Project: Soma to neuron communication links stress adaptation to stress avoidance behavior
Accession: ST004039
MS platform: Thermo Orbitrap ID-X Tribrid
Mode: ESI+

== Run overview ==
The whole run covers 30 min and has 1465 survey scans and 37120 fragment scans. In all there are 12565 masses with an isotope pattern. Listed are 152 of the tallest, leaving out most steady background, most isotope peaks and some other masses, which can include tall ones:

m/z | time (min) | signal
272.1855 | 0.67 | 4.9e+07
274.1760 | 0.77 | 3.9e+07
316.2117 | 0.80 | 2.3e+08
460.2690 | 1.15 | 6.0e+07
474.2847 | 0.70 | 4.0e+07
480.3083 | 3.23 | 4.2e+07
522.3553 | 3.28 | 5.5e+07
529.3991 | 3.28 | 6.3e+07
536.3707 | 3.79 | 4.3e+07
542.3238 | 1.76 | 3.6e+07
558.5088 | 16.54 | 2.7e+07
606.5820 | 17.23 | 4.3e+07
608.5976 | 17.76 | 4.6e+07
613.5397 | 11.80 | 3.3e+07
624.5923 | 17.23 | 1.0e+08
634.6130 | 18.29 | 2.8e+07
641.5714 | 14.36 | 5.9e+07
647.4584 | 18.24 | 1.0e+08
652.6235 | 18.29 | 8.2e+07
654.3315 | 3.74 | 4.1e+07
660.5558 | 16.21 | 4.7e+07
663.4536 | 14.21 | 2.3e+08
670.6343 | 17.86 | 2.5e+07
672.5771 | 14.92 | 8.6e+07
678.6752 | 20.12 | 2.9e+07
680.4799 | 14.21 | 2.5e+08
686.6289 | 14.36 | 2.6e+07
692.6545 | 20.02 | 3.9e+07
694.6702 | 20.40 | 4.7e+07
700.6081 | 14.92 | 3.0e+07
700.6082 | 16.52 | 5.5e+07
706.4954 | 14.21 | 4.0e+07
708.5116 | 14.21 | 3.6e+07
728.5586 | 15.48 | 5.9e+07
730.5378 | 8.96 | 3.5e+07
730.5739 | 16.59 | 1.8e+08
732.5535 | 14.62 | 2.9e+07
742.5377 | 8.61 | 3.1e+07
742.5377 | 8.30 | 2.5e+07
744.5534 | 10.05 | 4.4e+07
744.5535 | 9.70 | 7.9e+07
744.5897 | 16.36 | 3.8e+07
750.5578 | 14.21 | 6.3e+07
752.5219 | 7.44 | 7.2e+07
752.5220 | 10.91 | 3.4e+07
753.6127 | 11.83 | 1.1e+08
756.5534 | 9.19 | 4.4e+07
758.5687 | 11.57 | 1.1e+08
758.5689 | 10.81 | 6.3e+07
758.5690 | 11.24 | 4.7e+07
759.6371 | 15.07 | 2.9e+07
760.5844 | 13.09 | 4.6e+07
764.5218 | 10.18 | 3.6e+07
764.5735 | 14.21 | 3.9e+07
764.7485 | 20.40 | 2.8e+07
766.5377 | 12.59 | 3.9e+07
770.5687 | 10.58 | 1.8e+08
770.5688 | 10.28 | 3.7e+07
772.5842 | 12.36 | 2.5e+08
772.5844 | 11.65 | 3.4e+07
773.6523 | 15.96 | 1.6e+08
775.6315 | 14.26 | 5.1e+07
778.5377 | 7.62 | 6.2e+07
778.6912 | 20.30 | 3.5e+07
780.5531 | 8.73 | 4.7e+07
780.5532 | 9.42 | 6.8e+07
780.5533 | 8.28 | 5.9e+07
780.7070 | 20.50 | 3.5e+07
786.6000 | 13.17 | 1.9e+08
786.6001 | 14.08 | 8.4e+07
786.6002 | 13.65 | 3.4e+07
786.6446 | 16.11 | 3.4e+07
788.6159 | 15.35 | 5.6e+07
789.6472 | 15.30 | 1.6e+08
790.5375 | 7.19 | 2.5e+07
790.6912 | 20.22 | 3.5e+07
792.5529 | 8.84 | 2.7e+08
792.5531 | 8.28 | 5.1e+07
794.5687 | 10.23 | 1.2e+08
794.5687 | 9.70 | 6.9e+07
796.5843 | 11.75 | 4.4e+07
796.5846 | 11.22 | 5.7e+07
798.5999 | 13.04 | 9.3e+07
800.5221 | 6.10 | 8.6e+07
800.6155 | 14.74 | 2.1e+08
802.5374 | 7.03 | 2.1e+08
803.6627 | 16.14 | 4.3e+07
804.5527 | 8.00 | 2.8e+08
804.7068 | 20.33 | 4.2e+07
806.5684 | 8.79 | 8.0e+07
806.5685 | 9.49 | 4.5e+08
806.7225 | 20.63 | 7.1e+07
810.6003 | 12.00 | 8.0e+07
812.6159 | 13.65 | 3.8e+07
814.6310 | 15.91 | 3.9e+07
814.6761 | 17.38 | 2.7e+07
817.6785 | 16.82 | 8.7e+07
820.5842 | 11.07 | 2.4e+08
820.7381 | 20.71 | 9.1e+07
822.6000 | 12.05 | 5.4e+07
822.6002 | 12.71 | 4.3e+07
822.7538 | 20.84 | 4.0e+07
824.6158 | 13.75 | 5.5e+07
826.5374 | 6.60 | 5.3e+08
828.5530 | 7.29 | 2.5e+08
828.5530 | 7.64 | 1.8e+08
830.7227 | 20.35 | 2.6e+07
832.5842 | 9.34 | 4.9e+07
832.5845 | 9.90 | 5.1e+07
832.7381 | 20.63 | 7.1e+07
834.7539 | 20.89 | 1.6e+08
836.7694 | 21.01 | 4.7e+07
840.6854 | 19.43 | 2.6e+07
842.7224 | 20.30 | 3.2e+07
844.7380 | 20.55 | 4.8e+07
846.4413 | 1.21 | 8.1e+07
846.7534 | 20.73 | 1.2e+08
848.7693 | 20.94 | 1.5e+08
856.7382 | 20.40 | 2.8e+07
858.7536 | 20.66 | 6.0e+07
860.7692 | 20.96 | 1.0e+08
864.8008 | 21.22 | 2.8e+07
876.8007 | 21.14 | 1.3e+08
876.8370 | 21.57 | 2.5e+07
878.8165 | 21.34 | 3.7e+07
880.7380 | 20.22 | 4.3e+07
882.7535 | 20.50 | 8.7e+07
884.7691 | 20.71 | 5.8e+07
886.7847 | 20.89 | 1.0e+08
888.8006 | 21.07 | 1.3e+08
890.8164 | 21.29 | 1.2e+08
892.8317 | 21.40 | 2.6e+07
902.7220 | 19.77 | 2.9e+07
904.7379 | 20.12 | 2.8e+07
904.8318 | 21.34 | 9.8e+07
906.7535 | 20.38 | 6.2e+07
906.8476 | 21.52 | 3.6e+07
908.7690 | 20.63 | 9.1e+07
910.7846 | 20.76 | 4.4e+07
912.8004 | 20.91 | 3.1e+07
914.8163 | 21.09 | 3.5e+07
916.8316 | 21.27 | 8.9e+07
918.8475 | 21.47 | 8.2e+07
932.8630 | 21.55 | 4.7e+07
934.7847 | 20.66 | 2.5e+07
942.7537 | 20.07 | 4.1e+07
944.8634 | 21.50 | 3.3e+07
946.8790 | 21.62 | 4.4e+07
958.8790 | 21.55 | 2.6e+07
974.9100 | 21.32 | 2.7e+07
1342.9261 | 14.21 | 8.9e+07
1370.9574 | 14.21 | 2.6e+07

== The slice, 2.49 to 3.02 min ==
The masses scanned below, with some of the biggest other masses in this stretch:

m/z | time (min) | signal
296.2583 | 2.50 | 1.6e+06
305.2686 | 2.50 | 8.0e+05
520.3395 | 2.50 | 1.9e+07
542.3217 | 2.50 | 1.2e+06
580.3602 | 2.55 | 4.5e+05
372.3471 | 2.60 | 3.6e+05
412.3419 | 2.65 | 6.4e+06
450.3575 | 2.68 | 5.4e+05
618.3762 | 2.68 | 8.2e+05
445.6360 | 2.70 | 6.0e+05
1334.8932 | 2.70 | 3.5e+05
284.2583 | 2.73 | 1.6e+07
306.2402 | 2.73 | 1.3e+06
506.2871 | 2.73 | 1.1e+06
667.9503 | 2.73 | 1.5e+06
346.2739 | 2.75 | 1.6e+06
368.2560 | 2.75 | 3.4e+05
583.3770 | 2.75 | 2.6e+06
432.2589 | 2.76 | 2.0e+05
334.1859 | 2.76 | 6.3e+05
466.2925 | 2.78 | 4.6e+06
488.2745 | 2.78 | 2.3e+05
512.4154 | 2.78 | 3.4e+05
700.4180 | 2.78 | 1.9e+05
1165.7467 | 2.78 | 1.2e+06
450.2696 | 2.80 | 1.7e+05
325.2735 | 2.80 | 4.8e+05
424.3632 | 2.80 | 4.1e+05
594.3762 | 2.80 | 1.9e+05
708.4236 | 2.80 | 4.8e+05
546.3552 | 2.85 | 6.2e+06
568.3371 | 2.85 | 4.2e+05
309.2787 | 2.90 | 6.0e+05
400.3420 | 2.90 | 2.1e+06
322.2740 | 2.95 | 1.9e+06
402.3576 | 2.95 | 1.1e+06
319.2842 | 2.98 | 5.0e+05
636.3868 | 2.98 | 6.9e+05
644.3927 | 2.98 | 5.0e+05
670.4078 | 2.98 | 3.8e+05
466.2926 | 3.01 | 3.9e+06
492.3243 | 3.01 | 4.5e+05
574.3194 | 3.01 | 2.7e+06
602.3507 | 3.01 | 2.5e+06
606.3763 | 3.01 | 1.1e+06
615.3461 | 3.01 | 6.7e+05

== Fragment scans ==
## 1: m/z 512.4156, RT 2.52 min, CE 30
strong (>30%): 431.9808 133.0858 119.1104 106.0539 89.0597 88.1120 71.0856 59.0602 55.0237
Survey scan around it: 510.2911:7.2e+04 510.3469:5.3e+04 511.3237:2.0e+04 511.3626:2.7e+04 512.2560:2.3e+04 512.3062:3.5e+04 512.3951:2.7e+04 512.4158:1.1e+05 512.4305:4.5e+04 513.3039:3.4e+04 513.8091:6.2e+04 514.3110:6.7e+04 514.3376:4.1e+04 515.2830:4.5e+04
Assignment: Tentative composition C26H58NO8+. The spectrum may be mixed.
Peak formulas, by exact mass:
  133.0858: C6H13O3+
  89.0597: C4H9O2+
  71.0856: C5H11+

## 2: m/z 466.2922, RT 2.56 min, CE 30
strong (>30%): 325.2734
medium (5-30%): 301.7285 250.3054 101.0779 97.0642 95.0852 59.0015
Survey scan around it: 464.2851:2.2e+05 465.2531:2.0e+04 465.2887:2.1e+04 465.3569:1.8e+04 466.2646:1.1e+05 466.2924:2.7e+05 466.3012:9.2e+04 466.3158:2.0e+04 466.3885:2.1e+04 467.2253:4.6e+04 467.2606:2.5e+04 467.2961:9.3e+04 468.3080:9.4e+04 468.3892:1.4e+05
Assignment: Fragments are those of a lysophosphatidylethanolamine. Mass fits LPE 17:1, C22H44NO7P, as [M+H]+.
Peak formulas, by exact mass:
  325.2734: C20H37O3+ (loss of C2H8NO4P)
  97.0642: C6H9O+
  95.0852: C7H11+

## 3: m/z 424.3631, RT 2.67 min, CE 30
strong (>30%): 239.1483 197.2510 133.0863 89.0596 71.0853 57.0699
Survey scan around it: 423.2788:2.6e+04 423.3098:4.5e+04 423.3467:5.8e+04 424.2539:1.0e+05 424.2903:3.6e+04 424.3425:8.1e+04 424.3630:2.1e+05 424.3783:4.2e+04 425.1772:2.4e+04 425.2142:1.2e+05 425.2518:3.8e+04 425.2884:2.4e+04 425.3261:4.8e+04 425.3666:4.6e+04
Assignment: [M+NH4]+ of C22H46O6; a weak lead is Laureth-5, CCCCCCCCCCCCOCCOCCOCCOCCOCCO or something close to it. Likely class: Organooxygen compounds. The spectrum may be mixed.
Peak formulas, by exact mass:
  239.1483: C10H23O6+ (loss of C12H27N)
  71.0853: C5H11+
  57.0699: C4H9+

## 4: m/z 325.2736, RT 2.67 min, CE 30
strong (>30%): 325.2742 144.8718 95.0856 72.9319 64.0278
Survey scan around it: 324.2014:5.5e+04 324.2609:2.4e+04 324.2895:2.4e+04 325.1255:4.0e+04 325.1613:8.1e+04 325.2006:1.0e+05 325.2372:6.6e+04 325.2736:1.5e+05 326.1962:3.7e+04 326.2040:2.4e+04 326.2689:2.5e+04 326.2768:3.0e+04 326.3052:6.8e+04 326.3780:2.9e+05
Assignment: Tentative composition C20H37O3+. The spectrum may be mixed.

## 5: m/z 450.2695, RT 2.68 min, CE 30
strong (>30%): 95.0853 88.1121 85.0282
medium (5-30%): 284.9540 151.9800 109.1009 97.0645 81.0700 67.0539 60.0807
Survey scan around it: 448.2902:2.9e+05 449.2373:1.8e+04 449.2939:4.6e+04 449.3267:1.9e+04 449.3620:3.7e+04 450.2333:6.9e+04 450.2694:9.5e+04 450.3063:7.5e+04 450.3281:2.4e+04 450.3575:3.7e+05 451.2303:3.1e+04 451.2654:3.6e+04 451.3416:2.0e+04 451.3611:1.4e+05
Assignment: Tentative composition C21H40NO9+. The call may need more than this one scan. The spectrum may be mixed.
Peak formulas, by exact mass:
  109.1009: C8H13+
  97.0645: C6H9O+
  95.0853: C7H11+
  85.0282: C4H5O2+
  81.0700: C6H9+
  67.0539: C5H7+

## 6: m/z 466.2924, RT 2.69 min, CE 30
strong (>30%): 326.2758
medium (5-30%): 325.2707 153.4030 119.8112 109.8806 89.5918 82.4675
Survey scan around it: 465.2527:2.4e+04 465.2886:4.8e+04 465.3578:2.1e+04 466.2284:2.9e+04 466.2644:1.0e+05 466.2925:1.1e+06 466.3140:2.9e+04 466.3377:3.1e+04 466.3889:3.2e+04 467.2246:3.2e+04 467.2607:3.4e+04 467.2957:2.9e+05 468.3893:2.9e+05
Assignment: Tentative composition C22H45NO7P+. A better scan would help confirm this.

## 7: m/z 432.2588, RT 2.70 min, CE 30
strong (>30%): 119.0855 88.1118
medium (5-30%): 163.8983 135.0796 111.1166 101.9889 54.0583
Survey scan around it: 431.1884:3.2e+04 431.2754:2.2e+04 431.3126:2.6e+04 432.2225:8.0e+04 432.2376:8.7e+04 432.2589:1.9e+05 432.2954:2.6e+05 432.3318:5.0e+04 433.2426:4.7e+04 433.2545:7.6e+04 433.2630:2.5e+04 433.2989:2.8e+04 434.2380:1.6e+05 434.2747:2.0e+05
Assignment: Fragments with one fitting formula: 119.0855 C9H11+, 111.1166 C8H15+, 88.1118 C5H14N+. Formula candidates: C21H38NO8+ 0.45. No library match. The spectrum may be mixed.

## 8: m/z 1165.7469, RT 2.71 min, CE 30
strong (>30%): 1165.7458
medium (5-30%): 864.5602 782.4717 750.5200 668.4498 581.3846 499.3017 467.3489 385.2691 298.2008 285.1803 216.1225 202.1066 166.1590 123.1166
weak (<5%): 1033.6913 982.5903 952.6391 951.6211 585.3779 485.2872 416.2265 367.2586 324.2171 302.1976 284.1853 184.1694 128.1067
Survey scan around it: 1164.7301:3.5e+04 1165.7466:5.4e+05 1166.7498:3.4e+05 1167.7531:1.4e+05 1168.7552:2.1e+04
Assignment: Fragments with one fitting formula: 166.1590 C11H20N+, 128.1067 C7H14NO+, 123.1166 C9H15+. No confident formula. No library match.

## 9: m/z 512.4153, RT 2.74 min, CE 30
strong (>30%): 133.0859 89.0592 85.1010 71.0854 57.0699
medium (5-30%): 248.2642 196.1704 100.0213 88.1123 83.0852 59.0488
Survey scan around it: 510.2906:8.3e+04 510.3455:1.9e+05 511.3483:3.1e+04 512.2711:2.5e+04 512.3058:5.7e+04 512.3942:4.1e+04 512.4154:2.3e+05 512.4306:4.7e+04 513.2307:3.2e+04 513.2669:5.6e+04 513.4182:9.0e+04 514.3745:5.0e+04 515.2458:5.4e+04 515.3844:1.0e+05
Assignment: Composition C26H58NO8+; not identified further. Likely class: Organooxygen compounds.
Peak formulas, by exact mass:
  133.0859: C6H13O3+
  89.0592: C4H9O2+
  85.1010: C6H13+
  83.0852: C6H11+
  71.0854: C5H11+
  59.0488: C3H7O+
  57.0699: C4H9+

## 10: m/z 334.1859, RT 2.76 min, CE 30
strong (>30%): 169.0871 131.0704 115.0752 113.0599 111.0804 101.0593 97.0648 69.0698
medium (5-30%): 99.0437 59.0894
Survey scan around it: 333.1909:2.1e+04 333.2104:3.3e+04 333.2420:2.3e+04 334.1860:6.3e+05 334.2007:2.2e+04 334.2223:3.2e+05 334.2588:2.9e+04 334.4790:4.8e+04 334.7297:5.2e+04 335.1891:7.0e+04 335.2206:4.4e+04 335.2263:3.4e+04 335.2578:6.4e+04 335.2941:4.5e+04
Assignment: Composition C15H28NO7+; not identified further.
Peak formulas, by exact mass:
  131.0704: C6H11O3+
  115.0752: C6H11O2+
  113.0599: C6H9O2+
  111.0804: C7H11O+
  101.0593: C5H9O2+
  99.0437: C5H7O2+
  97.0648: C6H9O+
  69.0698: C5H9+

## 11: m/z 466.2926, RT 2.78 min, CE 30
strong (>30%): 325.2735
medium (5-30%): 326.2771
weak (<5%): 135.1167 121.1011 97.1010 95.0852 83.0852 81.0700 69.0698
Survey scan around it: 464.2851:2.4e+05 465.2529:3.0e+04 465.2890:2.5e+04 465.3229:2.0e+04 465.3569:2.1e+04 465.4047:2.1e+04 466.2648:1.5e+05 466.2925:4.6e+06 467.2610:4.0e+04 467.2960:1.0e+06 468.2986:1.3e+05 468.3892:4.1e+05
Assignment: Fragments are those of a lysophosphatidylethanolamine. Mass fits LPE 17:1, C22H44NO7P, as [M+H]+.
Peak formulas, by exact mass:
  325.2735: C20H37O3+ (loss of C2H8NO4P)

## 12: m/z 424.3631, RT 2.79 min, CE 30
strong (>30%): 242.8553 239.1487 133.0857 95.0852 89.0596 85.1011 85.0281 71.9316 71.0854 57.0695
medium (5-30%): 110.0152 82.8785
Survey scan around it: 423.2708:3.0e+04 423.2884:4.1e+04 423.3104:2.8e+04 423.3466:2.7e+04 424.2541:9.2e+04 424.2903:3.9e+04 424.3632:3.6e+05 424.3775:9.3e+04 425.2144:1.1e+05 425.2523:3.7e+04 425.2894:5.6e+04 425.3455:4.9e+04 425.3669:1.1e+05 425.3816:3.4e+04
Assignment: [M+NH4]+ of C22H46O6; a weak lead is Laureth-5, CCCCCCCCCCCCOCCOCCOCCOCCOCCO or something close to it. Likely class: Organooxygen compounds.
Peak formulas, by exact mass:
  239.1487: C10H23O6+ (loss of C12H27N)
  95.0852: C7H11+
  85.1011: C6H13+
  85.0281: C4H5O2+
  71.0854: C5H11+
  57.0695: C4H9+

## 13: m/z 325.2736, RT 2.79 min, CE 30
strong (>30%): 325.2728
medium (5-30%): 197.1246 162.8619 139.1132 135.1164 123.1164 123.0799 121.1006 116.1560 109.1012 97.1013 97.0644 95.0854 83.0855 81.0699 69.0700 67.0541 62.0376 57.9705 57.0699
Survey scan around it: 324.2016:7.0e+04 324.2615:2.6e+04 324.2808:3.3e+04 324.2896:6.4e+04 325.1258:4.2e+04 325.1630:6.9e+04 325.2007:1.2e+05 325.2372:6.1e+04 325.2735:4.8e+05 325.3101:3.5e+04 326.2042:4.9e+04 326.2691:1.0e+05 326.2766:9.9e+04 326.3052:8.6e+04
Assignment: Composition C20H37O3+; not identified further.
Peak formulas, by exact mass:
  325.2728: precursor
  135.1164: C10H15+ (loss of C10H22O3)
  123.1164: C9H15+
  123.0799: C8H11O+
  121.1006: C9H13+
  109.1012: C8H13+
  97.1013: C7H13+
  97.0644: C6H9O+
  95.0854: C7H11+
  83.0855: C6H11+
  81.0699: C6H9+
  69.0700: C5H9+
  67.0541: C5H7+
  57.0699: C4H9+

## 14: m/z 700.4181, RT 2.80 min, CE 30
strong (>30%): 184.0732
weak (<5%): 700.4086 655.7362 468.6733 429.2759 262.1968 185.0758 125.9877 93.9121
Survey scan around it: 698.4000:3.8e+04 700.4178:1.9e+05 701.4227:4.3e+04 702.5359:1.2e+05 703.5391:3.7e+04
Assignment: Tentative composition C36H63NO10P+.
Peak formulas, by exact mass:
  700.4086: precursor
  184.0732: C5H15NO4P+

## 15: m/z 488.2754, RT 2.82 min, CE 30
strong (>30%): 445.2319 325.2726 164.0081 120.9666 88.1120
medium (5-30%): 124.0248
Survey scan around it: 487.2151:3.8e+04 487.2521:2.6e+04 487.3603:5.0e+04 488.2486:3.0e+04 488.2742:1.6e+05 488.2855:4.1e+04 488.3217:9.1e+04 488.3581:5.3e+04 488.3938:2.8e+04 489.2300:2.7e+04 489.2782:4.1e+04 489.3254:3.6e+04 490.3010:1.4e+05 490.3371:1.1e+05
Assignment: This mass peaks at the same time as that of scan 2, and together they fit one molecule, C22H44NO7P, as [M+H]+ there and [M+Na]+ here. So this ion is probably C22H44NNaO7P+.
Peak formulas, by exact mass:
  445.2319: C20H39NaO7P+ (loss of C2H5N)
  325.2726: C20H37O3+ (loss of C2H7NNaO4P)
  164.0081: C2H8NNaO4P+
  88.1120: C5H14N+

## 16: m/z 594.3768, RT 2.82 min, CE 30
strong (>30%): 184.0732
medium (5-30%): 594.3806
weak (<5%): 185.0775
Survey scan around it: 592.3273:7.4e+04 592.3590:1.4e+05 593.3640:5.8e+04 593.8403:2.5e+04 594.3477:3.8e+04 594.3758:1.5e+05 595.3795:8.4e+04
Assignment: Tentatively the lipid PC 21:1;O (C29H56NO9P, [M+H]+).
Peak formulas, by exact mass:
  594.3806: precursor
  184.0732: C5H15NO4P+

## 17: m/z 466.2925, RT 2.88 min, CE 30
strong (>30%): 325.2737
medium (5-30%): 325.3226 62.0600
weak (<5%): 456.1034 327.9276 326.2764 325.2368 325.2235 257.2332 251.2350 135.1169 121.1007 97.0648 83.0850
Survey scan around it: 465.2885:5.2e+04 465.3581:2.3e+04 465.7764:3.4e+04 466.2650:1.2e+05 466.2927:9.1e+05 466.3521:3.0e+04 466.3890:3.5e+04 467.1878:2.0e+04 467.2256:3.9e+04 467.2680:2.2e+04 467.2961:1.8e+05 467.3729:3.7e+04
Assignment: LPE 17:1, C22H44NO7P, [M+H]+; lysophosphatidylethanolamine by its class-specific fragments. The chain is known only by its carbons and double bonds.
Peak formulas, by exact mass:
  325.2737: C20H37O3+ (loss of C2H8NO4P)
  62.0600: C2H8NO+

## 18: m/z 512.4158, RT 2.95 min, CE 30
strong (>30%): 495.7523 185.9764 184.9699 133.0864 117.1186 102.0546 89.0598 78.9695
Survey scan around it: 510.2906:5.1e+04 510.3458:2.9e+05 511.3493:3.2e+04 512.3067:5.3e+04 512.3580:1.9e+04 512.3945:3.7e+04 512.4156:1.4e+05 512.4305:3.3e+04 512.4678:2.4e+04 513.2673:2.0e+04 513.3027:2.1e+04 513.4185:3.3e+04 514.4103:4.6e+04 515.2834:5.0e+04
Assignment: Tentative composition C26H58NO8+. A better scan would help confirm this. The spectrum may be mixed.

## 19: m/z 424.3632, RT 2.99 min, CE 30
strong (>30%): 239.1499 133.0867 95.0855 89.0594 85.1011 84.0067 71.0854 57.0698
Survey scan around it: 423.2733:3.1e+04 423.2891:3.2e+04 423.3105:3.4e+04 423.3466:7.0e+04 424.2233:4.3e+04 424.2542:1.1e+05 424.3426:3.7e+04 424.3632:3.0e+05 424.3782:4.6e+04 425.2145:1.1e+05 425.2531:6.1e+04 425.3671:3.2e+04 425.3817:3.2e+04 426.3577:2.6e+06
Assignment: Composition C22H50NO6+; not identified further. Likely class: Organooxygen compounds. The spectrum may be mixed.
Peak formulas, by exact mass:
  95.0855: C7H11+
  85.1011: C6H13+
  71.0854: C5H11+
  57.0698: C4H9+

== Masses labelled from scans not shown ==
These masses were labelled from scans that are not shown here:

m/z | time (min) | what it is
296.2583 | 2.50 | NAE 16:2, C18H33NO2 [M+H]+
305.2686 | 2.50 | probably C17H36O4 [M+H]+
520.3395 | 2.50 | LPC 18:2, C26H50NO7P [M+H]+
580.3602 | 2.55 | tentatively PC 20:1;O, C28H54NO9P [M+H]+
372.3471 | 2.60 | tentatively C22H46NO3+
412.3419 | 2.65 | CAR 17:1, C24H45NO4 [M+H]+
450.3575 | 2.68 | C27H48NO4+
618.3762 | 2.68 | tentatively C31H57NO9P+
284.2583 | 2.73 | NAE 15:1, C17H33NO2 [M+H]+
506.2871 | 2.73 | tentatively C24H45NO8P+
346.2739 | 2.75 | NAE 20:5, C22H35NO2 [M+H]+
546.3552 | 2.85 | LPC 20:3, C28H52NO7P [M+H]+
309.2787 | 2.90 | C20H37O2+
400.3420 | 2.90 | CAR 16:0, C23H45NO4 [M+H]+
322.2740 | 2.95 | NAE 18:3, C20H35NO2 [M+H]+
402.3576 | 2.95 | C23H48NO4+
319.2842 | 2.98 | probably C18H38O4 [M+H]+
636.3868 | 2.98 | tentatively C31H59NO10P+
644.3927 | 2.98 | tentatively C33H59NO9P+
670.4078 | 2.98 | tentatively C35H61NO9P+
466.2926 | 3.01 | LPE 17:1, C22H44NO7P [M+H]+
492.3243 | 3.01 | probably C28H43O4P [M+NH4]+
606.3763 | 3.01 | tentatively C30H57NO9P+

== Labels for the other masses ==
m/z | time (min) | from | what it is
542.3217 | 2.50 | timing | probably [M+Na]+ of the molecule that gives 520.3395 (LPC 18:2)
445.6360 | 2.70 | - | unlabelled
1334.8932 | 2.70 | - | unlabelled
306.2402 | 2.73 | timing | probably [M+Na]+ of the molecule that gives 284.2583 (NAE 15:1)
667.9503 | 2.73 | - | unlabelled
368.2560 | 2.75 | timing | probably [M+Na]+ of the molecule that gives 346.2739 (NAE 20:5)
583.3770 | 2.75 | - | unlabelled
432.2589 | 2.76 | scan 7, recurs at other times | unlabelled (perhaps background, or a peak's tail)
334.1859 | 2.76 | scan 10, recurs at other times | C15H28NO7+ (perhaps background, or a peak's tail)
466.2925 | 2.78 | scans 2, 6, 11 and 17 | LPE 17:1, C22H44NO7P [M+H]+
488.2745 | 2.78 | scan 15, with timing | probably [M+Na]+ of the molecule that gives 466.2925 (LPE 17:1)
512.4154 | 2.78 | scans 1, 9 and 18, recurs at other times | tentatively C26H58NO8+ (the spectrum may be mixed) (perhaps background, or a peak's tail)
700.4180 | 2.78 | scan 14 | tentatively C36H63NO10P+
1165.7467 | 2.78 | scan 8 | unlabelled
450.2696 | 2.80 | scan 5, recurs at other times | tentatively C21H40NO9+ (the spectrum may be mixed) (perhaps background, or a peak's tail)
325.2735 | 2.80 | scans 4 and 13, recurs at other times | tentatively C20H37O3+ (the spectrum may be mixed) (perhaps background, or a peak's tail)
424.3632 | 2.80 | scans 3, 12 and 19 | tentatively Laureth-5 or an isomer, C22H46O6 [M+NH4]+ (the spectrum may be mixed), usually a lab contaminant
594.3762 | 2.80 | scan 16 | tentatively PC 21:1;O, C29H56NO9P [M+H]+
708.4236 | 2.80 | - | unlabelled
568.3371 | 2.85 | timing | probably [M+Na]+ of the molecule that gives 546.3552 (LPC 20:3)
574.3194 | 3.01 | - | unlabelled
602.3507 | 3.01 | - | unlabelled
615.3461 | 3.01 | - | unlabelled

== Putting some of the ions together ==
- At 2.50 min, 2 masses probably come from one molecule, LPC 18:2 (C26H50NO7P): 520.3395 [M+H]+ and 542.3217 [M+Na]+.
- At 2.73 min, 2 masses probably come from one molecule, NAE 15:1 (C17H33NO2): 284.2583 [M+H]+ and 306.2402 [M+Na]+.
- At 2.75 min, 2 masses probably come from one molecule, NAE 20:5 (C22H35NO2): 346.2739 [M+H]+ and 368.2560 [M+Na]+.
- At 2.78 min, 2 masses probably come from one molecule, LPE 17:1 (C22H44NO7P): 466.2925 [M+H]+ and 488.2745 [M+Na]+.
- At 2.85 min, 2 masses probably come from one molecule, LPC 20:3 (C28H52NO7P): 546.3552 [M+H]+ and 568.3371 [M+Na]+.